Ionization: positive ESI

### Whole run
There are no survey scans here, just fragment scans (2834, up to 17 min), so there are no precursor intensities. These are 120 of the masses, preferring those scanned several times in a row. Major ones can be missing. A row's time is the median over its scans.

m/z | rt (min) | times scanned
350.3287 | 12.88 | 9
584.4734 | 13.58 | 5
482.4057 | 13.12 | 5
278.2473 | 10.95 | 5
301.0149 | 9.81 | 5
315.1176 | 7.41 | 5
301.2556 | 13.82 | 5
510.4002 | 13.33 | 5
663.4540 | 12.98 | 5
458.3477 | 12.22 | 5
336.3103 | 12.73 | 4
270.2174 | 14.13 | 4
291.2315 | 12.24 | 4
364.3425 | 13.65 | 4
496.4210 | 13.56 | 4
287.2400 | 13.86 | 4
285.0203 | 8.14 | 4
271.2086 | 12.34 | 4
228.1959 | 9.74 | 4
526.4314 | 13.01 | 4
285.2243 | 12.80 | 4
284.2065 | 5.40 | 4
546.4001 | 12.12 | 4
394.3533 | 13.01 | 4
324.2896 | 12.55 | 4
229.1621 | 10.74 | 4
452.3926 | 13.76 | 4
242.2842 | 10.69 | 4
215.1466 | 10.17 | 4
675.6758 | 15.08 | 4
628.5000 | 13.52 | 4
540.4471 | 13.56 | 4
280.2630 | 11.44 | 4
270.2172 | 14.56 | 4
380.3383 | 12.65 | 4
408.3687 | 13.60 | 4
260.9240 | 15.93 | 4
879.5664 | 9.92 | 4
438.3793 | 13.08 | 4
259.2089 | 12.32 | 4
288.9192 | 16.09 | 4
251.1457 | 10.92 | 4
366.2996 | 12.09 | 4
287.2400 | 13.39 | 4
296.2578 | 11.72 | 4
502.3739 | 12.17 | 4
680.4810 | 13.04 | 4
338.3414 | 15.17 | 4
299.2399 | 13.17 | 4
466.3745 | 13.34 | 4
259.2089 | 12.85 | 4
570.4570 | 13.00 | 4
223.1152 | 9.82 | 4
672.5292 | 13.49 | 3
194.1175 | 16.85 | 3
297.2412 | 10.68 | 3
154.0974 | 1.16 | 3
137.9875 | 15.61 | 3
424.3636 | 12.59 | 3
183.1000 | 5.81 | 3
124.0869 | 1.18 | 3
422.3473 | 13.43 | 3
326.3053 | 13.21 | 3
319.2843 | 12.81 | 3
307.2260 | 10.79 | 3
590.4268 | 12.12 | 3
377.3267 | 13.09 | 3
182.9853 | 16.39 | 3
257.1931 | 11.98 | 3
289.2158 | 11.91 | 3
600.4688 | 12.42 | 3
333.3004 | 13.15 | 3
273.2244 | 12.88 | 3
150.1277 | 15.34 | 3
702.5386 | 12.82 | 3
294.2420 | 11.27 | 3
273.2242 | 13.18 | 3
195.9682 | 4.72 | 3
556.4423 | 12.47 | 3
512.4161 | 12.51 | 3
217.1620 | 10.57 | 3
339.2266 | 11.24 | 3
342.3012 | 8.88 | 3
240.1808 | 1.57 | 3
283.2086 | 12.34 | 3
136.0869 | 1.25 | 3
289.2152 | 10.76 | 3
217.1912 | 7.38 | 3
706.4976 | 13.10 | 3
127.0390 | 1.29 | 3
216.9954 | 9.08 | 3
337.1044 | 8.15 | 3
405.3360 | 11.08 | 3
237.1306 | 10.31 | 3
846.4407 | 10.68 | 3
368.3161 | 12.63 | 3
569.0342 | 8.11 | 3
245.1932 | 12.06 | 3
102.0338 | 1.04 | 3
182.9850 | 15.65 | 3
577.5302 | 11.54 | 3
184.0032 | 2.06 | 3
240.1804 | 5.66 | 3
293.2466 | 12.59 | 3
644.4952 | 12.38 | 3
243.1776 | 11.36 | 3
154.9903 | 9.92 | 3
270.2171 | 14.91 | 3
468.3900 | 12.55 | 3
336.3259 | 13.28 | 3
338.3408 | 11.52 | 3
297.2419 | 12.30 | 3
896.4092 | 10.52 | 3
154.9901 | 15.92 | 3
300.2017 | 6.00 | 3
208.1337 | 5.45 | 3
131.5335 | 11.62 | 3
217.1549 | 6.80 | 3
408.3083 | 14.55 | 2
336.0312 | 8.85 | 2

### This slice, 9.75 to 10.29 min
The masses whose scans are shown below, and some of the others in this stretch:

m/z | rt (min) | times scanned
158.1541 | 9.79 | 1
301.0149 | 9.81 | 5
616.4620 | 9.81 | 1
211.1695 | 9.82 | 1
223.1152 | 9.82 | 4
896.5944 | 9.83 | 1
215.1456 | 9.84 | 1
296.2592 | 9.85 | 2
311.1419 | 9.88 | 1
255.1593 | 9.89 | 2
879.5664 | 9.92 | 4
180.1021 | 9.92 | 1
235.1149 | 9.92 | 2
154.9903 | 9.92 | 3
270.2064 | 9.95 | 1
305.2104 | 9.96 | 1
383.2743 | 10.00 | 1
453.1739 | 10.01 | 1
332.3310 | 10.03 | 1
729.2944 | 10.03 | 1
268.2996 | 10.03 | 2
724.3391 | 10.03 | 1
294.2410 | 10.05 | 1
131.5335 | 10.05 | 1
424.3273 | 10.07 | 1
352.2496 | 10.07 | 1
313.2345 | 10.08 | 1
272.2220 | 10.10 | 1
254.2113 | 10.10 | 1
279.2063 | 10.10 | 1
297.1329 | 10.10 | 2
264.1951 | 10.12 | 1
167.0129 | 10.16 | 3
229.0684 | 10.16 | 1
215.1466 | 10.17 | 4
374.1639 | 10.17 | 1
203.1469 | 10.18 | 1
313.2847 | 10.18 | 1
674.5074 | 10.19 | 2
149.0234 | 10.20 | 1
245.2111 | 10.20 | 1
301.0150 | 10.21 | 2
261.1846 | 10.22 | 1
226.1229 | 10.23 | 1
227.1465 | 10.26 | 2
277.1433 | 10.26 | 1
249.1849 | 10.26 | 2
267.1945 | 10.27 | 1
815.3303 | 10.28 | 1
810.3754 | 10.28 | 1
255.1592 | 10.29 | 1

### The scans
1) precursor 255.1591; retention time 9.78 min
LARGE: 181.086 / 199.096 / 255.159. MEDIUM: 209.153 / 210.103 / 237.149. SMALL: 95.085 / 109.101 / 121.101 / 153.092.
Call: Composition C14H23O4+; not identified further.
Peak assignments:
  255.159 precursor
  237.149 C14H21O3+ (loss of H2O)
  209.153 C13H21O2+ (loss of CH2O2)
  199.096 C10H15O4+ (loss of C4H8)
  181.086 C10H13O3+ (loss of C4H10O)
  153.092 C9H13O2+
  121.101 C9H13+
  109.101 C8H13+
  95.085 C7H11+

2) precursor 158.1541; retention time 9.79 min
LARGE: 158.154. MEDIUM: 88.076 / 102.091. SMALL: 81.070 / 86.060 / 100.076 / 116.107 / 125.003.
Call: Ion C9H20NO+, likely [M+H]+ of C9H19NO; structure open.
Peak assignments:
  158.154 precursor
  116.107 C6H14NO+ (loss of C3H6)
  102.091 C5H12NO+ (loss of C4H8)
  100.076 C5H10NO+ (loss of C4H10)
  88.076 C4H10NO+ (loss of C5H10)

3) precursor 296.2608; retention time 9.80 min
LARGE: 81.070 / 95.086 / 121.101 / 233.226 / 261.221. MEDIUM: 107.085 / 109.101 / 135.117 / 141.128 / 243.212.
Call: Composition C18H34NO2+; not identified further.
Peak assignments:
  261.221 C18H29O+ (loss of H2O + NH3)
  243.212 C18H27+ (loss of 2 H2O + NH3)
  233.226 C17H29+ (loss of CH5NO2)
  141.128 C9H17O+
  135.117 C10H15+
  121.101 C9H13+
  109.101 C8H13+
  107.085 C8H11+
  95.086 C7H11+
  81.070 C6H9+

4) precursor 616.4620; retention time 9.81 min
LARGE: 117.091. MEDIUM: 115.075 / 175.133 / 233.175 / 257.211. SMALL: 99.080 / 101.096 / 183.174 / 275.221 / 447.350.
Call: [M+NH4]+ of C30H62O11: PPG (10), CC(O)COC(C)COC(C)COC(C)COC(C)COC(C)COC(C)COC(C)COC(C)COC(C)CO, or an isomer much like it. Class: Organooxygen compounds.
Peak assignments:
  275.221 C15H31O4+
  257.211 C15H29O3+
  233.175 C12H25O4+
  183.174 C12H23O+
  175.133 C9H19O3+
  117.091 C6H13O2+
  115.075 C6H11O2+
  99.080 C6H11O+
Candidates for C30H62O11 [M+NH4]+, with the chance of each:
  0.47 PPG (10), CC(O)COC(C)COC(C)COC(C)COC(C)COC(C)COC(C)COC(C)COC(C)COC(C)CO
  0.10 CC(O)COC(C)COC(C)COC(C)COC(C)COCC(C)OCC(C)OCC(C)OCC(C)OCC(C)O
  0.43 not listed

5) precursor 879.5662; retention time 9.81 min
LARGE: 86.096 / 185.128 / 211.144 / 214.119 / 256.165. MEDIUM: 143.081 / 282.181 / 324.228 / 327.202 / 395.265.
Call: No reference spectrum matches. No confident formula. Small ions: 143.081 C6H11N2O2+, 86.096 C5H12N+. Commonly read as 86.096 (leucine or isoleucine immonium), though other structures fit.

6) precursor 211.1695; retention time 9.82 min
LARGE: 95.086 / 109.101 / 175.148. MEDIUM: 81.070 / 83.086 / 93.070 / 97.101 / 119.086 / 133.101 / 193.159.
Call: Composition C13H23O2+; not identified further.
Peak assignments:
  193.159 C13H21O+ (loss of H2O)
  175.148 C13H19+ (loss of 2 H2O)
  133.101 C10H13+
  109.101 C8H13+
  97.101 C7H13+
  95.086 C7H11+
  93.070 C7H9+
  83.086 C6H11+
  81.070 C6H9+

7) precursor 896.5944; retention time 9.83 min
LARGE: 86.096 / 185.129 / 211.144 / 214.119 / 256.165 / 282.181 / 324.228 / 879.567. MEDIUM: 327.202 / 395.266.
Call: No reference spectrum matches. No confident formula. Precursor loses NH3 to 879.567. Small ions: 86.096 C5H12N+. Commonly read as 86.096 (leucine or isoleucine immonium), though other structures fit.

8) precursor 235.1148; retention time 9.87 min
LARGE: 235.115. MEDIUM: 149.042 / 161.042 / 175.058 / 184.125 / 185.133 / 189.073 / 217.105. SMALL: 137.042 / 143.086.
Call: Composition C14H19OS+; not identified further.
Peak assignments:
  235.115 precursor
  217.105 C14H17S+ (loss of H2O)
  189.073 C12H13S+ (loss of C2H6O)
  185.133 C14H17+ (loss of H2OS)
  184.125 C14H16+•
  175.058 C11H11S+ (loss of C3H8O)
  161.042 C10H9S+ (loss of C4H10O)
  149.042 C9H9S+ (loss of C5H10O)
  143.086 C11H11+ (loss of C3H8OS)
  137.042 C8H9S+ (loss of C6H10O)

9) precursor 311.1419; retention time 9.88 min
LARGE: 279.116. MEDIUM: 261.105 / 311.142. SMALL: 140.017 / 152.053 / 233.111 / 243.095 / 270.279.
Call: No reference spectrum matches. Ranked ion formulas (unconfirmed): C15H23N2O3S+, score 0.31. Precursor loses CH4O to 279.116.

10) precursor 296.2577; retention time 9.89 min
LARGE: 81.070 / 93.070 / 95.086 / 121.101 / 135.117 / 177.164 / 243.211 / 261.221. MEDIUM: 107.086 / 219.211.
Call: Composition C18H34NO2+; not identified further.
Peak assignments:
  261.221 C18H29O+ (loss of H2O + NH3)
  243.211 C18H27+ (loss of 2 H2O + NH3)
  219.211 C16H27+ (loss of C2H7NO2)
  177.164 C13H21+
  135.117 C10H15+
  121.101 C9H13+
  107.086 C8H11+
  95.086 C7H11+
  93.070 C7H9+
  81.070 C6H9+

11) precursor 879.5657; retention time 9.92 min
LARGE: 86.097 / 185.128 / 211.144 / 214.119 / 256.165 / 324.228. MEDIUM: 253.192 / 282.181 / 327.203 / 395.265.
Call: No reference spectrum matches. No confident formula. Small ions: 86.097 C5H12N+. Commonly read as 86.097 (leucine or isoleucine immonium), though other structures fit.

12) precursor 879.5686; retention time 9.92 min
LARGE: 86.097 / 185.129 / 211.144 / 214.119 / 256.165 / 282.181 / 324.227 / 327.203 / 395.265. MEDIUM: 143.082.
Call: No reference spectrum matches. No confident formula. Small ions: 86.097 C5H12N+. Commonly read as 86.097 (leucine or isoleucine immonium), though other structures fit.

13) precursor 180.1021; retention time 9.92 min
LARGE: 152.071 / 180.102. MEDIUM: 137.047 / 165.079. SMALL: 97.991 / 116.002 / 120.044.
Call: Ion C10H14NO2+, likely [M+H]+ of C10H13NO2; structure open. Class: Benzene and substituted derivatives.
Peak assignments:
  180.102 precursor
  165.079 C9H11NO2+•
  152.071 C8H10NO2+ (loss of C2H4)
  137.047 C7H7NO2+•
  120.044 C7H6NO+ (loss of C3H8O)
Candidates for C10H13NO2 [M+H]+, with the chance of each:
  0.46 ethyl 4-(methylamino)benzoate, CCOC(=O)c1ccc(NC)cc1
  0.54 not listed

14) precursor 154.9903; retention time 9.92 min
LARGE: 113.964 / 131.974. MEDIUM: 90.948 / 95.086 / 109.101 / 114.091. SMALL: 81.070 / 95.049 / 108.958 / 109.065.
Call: Reads as iron adduct ion (FeC4H7N2O+).

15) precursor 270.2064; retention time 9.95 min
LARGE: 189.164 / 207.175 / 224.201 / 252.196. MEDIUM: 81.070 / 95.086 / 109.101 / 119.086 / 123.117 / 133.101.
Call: Composition C15H28NO3+; not identified further.
Peak assignments:
  252.196 C15H26NO2+ (loss of H2O)
  224.201 C14H26NO+ (loss of CH2O2)
  207.175 C14H23O+ (loss of CH5NO2)
  189.164 C14H21+
  133.101 C10H13+
  123.117 C9H15+
  119.086 C9H11+
  109.101 C8H13+
  95.086 C7H11+
  81.070 C6H9+

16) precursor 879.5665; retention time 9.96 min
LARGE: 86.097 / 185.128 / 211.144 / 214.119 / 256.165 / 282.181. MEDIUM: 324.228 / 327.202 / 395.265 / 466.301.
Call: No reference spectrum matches. No confident formula. Small ions: 86.097 C5H12N+. Commonly read as 86.097 (leucine or isoleucine immonium), though other structures fit.

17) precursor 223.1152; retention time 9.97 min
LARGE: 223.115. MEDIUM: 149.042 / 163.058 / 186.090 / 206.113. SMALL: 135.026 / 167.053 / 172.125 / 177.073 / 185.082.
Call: Ion C13H19OS+, likely [M+H]+ of C13H18OS; structure open.
Peak assignments:
  223.115 precursor
  206.113 C13H18S+•
  177.073 C11H13S+ (loss of C2H6O)
  172.125 C13H16+•
  167.053 C9H11OS+ (loss of C4H8)
  163.058 C10H11S+ (loss of C3H8O)
  149.042 C9H9S+ (loss of C4H10O)
  135.026 C8H7S+ (loss of C5H12O)

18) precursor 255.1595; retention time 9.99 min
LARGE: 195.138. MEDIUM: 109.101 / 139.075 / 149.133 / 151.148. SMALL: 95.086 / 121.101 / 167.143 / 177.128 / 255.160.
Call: Ion C14H23O4+, likely [M+H]+ of C14H22O4; structure open.
Peak assignments:
  255.160 precursor
  195.138 C12H19O2+ (loss of C2H4O2)
  177.128 C12H17O+ (loss of C2H6O3)
  167.143 C11H19O+ (loss of C3H4O3)
  151.148 C11H19+
  149.133 C11H17+
  139.075 C8H11O2+
  121.101 C9H13+
  109.101 C8H13+
  95.086 C7H11+

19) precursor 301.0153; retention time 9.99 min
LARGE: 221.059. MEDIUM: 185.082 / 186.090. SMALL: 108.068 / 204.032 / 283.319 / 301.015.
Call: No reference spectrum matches. Ranked ion formulas (unconfirmed): C10H10ClN4O3S+, score 0.27. Precursor loses SO3 to 221.059.

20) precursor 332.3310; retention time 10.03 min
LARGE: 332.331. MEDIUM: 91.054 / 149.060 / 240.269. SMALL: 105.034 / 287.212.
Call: Composition C23H42N+; not identified further. Class: Benzene and substituted derivatives.
Peak assignments:
  332.331 precursor
  240.269 C16H34N+ (loss of C7H8)
  91.054 C7H7+

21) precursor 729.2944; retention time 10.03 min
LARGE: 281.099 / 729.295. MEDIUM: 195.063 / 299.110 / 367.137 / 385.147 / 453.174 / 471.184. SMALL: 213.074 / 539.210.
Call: Ion C32H50NaO17+, likely [M+Na]+ of C32H50O17; structure open. Class: Carboxylic acids and derivatives.
Peak assignments:
  729.295 precursor
  385.147 C16H26NaO9+
  299.110 C12H20NaO7+
  281.099 C12H18NaO6+
  213.074 C8H14NaO5+
  195.063 C8H12NaO4+
Candidates for C32H50O17 [M+Na]+, with the chance of each:
  0.23 CC(O)CC(=O)OC(C)CC(=O)OC(C)CC(=O)OC(C)CC(=O)OC(C)CC(=O)OC(C)CC(=O)OC(C)CC(=O)OC(C)CC(=O)O (in silico)
  0.77 not listed

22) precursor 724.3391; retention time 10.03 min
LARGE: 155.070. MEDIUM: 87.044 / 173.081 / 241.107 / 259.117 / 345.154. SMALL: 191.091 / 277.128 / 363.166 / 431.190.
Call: Elutes with scan 21, and together they fit one molecule, C32H50O17, as [M+Na]+ there and [M+NH4]+ here. That would make the ion C32H54NO17+.
Peak assignments:
  345.154 C16H25O8+
  277.128 C12H21O7+
  259.117 C12H19O6+
  241.107 C12H17O5+
  191.091 C8H15O5+
  173.081 C8H13O4+
  155.070 C8H11O3+
  87.044 C4H7O2+
Candidates for C32H50O17 [M+NH4]+, with the chance of each:
  0.24 CC(O)CC(=O)OC(C)CC(=O)OC(C)CC(=O)OC(C)CC(=O)OC(C)CC(=O)OC(C)CC(=O)OC(C)CC(=O)OC(C)CC(=O)O (in silico)
  0.76 not listed

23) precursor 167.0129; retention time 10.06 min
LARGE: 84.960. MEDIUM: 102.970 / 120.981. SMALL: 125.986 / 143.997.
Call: Reads as inorganic or metal-containing ion.

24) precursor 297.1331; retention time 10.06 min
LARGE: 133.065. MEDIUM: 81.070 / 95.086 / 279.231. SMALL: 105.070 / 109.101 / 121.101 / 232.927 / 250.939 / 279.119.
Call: Ion C15H21O6+, likely [M+H]+ of C15H20O6; structure open.
Peak assignments:
  133.065 C9H9O+
  121.101 C9H13+
  109.101 C8H13+
  105.070 C8H9+
  95.086 C7H11+
  81.070 C6H9+

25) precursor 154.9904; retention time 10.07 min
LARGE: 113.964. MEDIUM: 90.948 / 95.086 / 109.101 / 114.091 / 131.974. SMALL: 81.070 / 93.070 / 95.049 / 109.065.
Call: Reads as iron adduct ion (FeC4H7N2O+).

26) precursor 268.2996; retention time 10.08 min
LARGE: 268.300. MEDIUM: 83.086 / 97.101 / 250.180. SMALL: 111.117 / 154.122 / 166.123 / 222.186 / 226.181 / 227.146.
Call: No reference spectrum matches. No confident formula. Small ions: 111.117 C8H15+, 97.101 C7H13+, 83.086 C6H11+.

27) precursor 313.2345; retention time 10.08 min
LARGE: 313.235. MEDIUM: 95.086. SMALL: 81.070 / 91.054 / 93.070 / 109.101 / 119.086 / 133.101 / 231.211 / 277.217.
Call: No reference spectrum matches. No confident formula. Small ions: 109.101 C8H13+, 95.086 C7H11+, 93.070 C7H9+, 91.054 C7H7+, 81.070 C6H9+. Commonly read as 91.054 (benzyl or tropylium), though other structures fit.

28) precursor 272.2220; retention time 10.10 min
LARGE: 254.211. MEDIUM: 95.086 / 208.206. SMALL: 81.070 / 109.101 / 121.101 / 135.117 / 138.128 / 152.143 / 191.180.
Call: Ion C15H30NO3+, likely [M+H]+ of C15H29NO3; structure open.
Peak assignments:
  254.211 C15H28NO2+ (loss of H2O)
  208.206 C14H26N+ (loss of CH2O2 + H2O)
  191.180 C14H23+
  152.143 C10H18N+
  138.128 C9H16N+
  135.117 C10H15+
  121.101 C9H13+
  109.101 C8H13+
  95.086 C7H11+
  81.070 C6H9+
Candidates for C15H29NO3 [M+H]+, with the chance of each:
  0.16 15-amino-15-oxopentadecanoic acid, NC(=O)CCCCCCCCCCCCCC(=O)O (in silico)
  0.84 not listed

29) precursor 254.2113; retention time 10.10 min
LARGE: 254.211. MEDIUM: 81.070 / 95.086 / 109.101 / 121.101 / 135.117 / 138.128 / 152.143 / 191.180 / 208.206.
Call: Comes out with scan 28, and together they fit one molecule, C15H29NO3, as [M+H]+ there and [M+H-H2O]+ here. So this ion is probably C15H28NO2+.
Peak assignments:
  254.211 precursor
  208.206 C14H26N+ (loss of CH2O2)
  191.180 C14H23+ (loss of CH5NO2)
  152.143 C10H18N+
  138.128 C9H16N+
  135.117 C10H15+
  121.101 C9H13+
  109.101 C8H13+
  95.086 C7H11+
  81.070 C6H9+

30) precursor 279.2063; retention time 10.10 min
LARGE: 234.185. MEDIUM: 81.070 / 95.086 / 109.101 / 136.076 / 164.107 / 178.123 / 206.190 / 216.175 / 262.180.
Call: Ion formula probably C16H27N2O2+.
Peak assignments:
  262.180 C16H24NO2+ (loss of NH3)
  234.185 C15H24NO+ (loss of CH3NO)
  216.175 C15H22N+ (loss of CH5NO2)
  206.190 C14H24N+ (loss of C2H3NO2)
  178.123 C11H16NO+
  164.107 C10H14NO+
  136.076 C8H10NO+
  109.101 C8H13+
  95.086 C7H11+
  81.070 C6H9+

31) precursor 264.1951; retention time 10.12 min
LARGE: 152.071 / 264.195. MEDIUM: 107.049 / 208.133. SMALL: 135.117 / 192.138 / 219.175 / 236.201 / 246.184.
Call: Composition C16H26NO2+; not identified further.
Peak assignments:
  264.195 precursor
  246.184 C16H24NO+ (loss of H2O)
  236.201 C15H26NO+ (loss of CO)
  219.175 C15H23O+ (loss of CH3NO)
  208.133 C12H18NO2+ (loss of C4H8)
  192.138 C12H18NO+ (loss of C4H8O)
  152.071 C8H10NO2+
  107.049 C7H7O+

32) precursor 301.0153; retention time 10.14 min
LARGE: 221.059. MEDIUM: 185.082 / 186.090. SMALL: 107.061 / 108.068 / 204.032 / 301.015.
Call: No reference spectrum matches. Ranked ion formulas (unconfirmed): C10H10ClN4O3S+, score 0.27. Precursor loses SO3 to 221.059.

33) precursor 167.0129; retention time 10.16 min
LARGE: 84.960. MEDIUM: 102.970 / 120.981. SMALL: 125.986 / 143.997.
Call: Reads as inorganic or metal-containing ion.

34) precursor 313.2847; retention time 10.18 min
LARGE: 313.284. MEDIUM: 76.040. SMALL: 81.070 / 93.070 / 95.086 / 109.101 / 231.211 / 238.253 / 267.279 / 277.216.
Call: Ion C18H37N2O2+, likely [M+H]+ of C18H36N2O2; structure open. Class: Carboxylic acids and derivatives.
Peak assignments:
  313.284 precursor
  267.279 C17H35N2+ (loss of CH2O2)
  238.253 C16H32N+ (loss of C2H5NO2)
  231.211 C17H27+
  109.101 C8H13+
  95.086 C7H11+
  93.070 C7H9+
  81.070 C6H9+
  76.040 C2H6NO2+

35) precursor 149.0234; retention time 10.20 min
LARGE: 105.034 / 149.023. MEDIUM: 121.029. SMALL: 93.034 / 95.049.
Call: Composition C8H5O3+; not identified further.
Peak assignments:
  149.023 precursor
  121.029 C7H5O2+ (loss of CO)
  105.034 C7H5O+ (loss of CO2)

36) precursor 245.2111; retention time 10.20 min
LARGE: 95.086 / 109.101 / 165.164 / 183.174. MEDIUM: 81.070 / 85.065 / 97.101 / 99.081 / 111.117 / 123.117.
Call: Ion C14H29O3+, likely [M+H]+ of C14H28O3; structure open.
Peak assignments:
  183.174 C12H23O+ (loss of C2H6O2)
  165.164 C12H21+
  123.117 C9H15+
  111.117 C8H15+
  109.101 C8H13+
  99.081 C6H11O+
  97.101 C7H13+
  95.086 C7H11+
  85.065 C5H9O+
  81.070 C6H9+

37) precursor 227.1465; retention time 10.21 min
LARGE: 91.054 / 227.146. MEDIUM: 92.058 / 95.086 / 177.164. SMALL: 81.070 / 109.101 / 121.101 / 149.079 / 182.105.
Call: Ion C13H23OS+, likely [M+H]+ of C13H22OS; structure open. This scan alone may not settle the call.
Peak assignments:
  227.146 precursor
  177.164 C13H21+ (loss of H2OS)
  121.101 C9H13+
  109.101 C8H13+
  95.086 C7H11+
  91.054 C7H7+
  81.070 C6H9+

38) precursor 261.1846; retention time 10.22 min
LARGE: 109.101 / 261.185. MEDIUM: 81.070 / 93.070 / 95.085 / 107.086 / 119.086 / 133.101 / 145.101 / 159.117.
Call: Composition C17H25O2+; not identified further.
Peak assignments:
  261.185 precursor
  159.117 C12H15+
  145.101 C11H13+
  133.101 C10H13+
  119.086 C9H11+
  109.101 C8H13+
  107.086 C8H11+
  95.085 C7H11+
  93.070 C7H9+
  81.070 C6H9+

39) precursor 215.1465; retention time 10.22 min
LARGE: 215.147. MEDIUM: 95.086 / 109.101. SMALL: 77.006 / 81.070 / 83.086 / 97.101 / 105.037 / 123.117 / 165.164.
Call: Ion C12H23OS+, likely [M+H]+ of C12H22OS; structure open.
Peak assignments:
  215.147 precursor
  165.164 C12H21+ (loss of H2OS)
  123.117 C9H15+ (loss of C3H8OS)
  109.101 C8H13+
  105.037 C4H9OS+
  97.101 C7H13+
  95.086 C7H11+
  83.086 C6H11+
  81.070 C6H9+
  77.006 C2H5OS+

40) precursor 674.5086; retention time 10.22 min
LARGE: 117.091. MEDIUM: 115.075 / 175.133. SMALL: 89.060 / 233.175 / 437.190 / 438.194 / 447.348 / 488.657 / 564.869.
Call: [M+NH4]+ of C33H68O12; best candidate, uncertain: PPG (11), CC(O)COC(C)COC(C)COC(C)COC(C)COC(C)COC(C)COC(C)COC(C)COC(C)COC(C)CO. Class: Organooxygen compounds.
Peak assignments:
  233.175 C12H25O4+
  175.133 C9H19O3+
  117.091 C6H13O2+
  115.075 C6H11O2+
  89.060 C4H9O2+
Candidates for C33H68O12 [M+NH4]+, with the chance of each:
  0.69 PPG (11), CC(O)COC(C)COC(C)COC(C)COC(C)COC(C)COC(C)COC(C)COC(C)COC(C)COC(C)CO
  0.31 not listed

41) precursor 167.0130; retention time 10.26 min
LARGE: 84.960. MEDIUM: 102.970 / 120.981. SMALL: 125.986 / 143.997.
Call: Reads as inorganic or metal-containing ion.

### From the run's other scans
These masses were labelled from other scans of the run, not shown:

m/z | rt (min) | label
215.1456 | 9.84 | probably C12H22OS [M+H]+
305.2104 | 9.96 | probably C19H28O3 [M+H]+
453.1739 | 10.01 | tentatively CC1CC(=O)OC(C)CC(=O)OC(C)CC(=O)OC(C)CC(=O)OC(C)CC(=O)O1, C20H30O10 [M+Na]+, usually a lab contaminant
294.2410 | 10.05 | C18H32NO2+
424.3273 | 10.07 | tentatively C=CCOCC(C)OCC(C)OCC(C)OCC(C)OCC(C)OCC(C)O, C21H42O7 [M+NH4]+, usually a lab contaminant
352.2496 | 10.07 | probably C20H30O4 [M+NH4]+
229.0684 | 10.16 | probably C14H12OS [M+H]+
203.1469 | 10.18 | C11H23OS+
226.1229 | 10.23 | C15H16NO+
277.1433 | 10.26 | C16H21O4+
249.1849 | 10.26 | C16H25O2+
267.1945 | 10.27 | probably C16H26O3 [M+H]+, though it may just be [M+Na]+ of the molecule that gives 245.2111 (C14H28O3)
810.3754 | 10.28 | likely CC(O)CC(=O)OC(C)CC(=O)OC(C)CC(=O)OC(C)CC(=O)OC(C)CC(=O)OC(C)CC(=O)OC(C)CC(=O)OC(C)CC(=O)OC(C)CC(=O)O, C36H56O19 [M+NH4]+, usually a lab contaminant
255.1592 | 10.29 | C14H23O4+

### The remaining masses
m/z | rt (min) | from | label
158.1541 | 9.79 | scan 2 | probably C9H19NO [M+H]+
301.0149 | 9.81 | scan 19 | not assigned
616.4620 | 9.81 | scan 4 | PPG (10) or an isomer, C30H62O11 [M+NH4]+, usually a lab contaminant
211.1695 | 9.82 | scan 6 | C13H23O2+
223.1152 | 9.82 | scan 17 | probably C13H18OS [M+H]+
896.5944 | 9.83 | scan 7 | not assigned
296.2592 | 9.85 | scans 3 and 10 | C18H34NO2+
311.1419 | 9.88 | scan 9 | not assigned
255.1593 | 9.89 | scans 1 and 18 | probably C14H22O4 [M+H]+
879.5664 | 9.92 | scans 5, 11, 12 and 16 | not assigned
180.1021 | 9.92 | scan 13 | probably C10H13NO2 [M+H]+
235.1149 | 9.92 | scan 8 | C14H19OS+
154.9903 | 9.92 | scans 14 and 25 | probably an iron adduct ion
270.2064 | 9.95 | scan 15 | C15H28NO3+
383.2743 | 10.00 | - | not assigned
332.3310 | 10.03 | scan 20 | C23H42N+
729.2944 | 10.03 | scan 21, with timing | probably [M+Na]+ of the molecule that gives 724.3391 (C32H50O17)
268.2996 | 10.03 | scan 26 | not assigned
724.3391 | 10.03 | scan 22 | probably C32H50O17 [M+NH4]+
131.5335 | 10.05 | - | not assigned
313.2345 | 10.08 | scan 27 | not assigned
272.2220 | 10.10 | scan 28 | probably C15H29NO3 [M+H]+
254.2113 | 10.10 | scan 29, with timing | probably [M+H-H2O]+ of the molecule that gives 272.2220 (C15H29NO3)
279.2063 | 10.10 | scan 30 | tentatively C16H27N2O2+
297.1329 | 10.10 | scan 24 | probably C15H20O6 [M+H]+
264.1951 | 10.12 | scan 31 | C16H26NO2+
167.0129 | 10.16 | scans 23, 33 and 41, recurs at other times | probably an inorganic or metal-containing ion (perhaps background, or a peak's tail)
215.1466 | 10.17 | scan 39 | probably C12H22OS [M+H]+
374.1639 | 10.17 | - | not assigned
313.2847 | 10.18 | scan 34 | probably C18H36N2O2 [M+H]+
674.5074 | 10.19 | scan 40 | tentatively PPG (11), C33H68O12 [M+NH4]+, usually a lab contaminant
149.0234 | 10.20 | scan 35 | C8H5O3+
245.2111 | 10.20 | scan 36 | probably C14H28O3 [M+H]+
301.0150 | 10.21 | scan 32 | not assigned
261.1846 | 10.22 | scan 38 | C17H25O2+
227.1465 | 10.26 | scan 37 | probably C13H22OS [M+H]+
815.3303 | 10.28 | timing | probably [M+Na]+ of the molecule that gives 810.3754 (C36H56O19), usually a lab contaminant

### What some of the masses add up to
- At 10.03 min, 2 masses probably come from one molecule, C32H50O17: 724.3391 [M+NH4]+ and 729.2944 [M+Na]+.
- At 10.10 min, 2 masses probably come from one molecule, C15H29NO3: 272.2220 [M+H]+ and 254.2113 [M+H-H2O]+.
- At 10.28 min, 2 masses probably come from one molecule, likely CC(O)CC(=O)OC(C)CC(=O)OC(C)CC(=O)OC(C)CC(=O)OC(C)CC(=O)OC(C)CC(=O)OC(C)CC(=O)OC(C)CC(=O)OC(C)CC(=O)O (C36H56O19), usually a lab contaminant: 810.3754 [M+NH4]+ and 815.3303 [M+Na]+.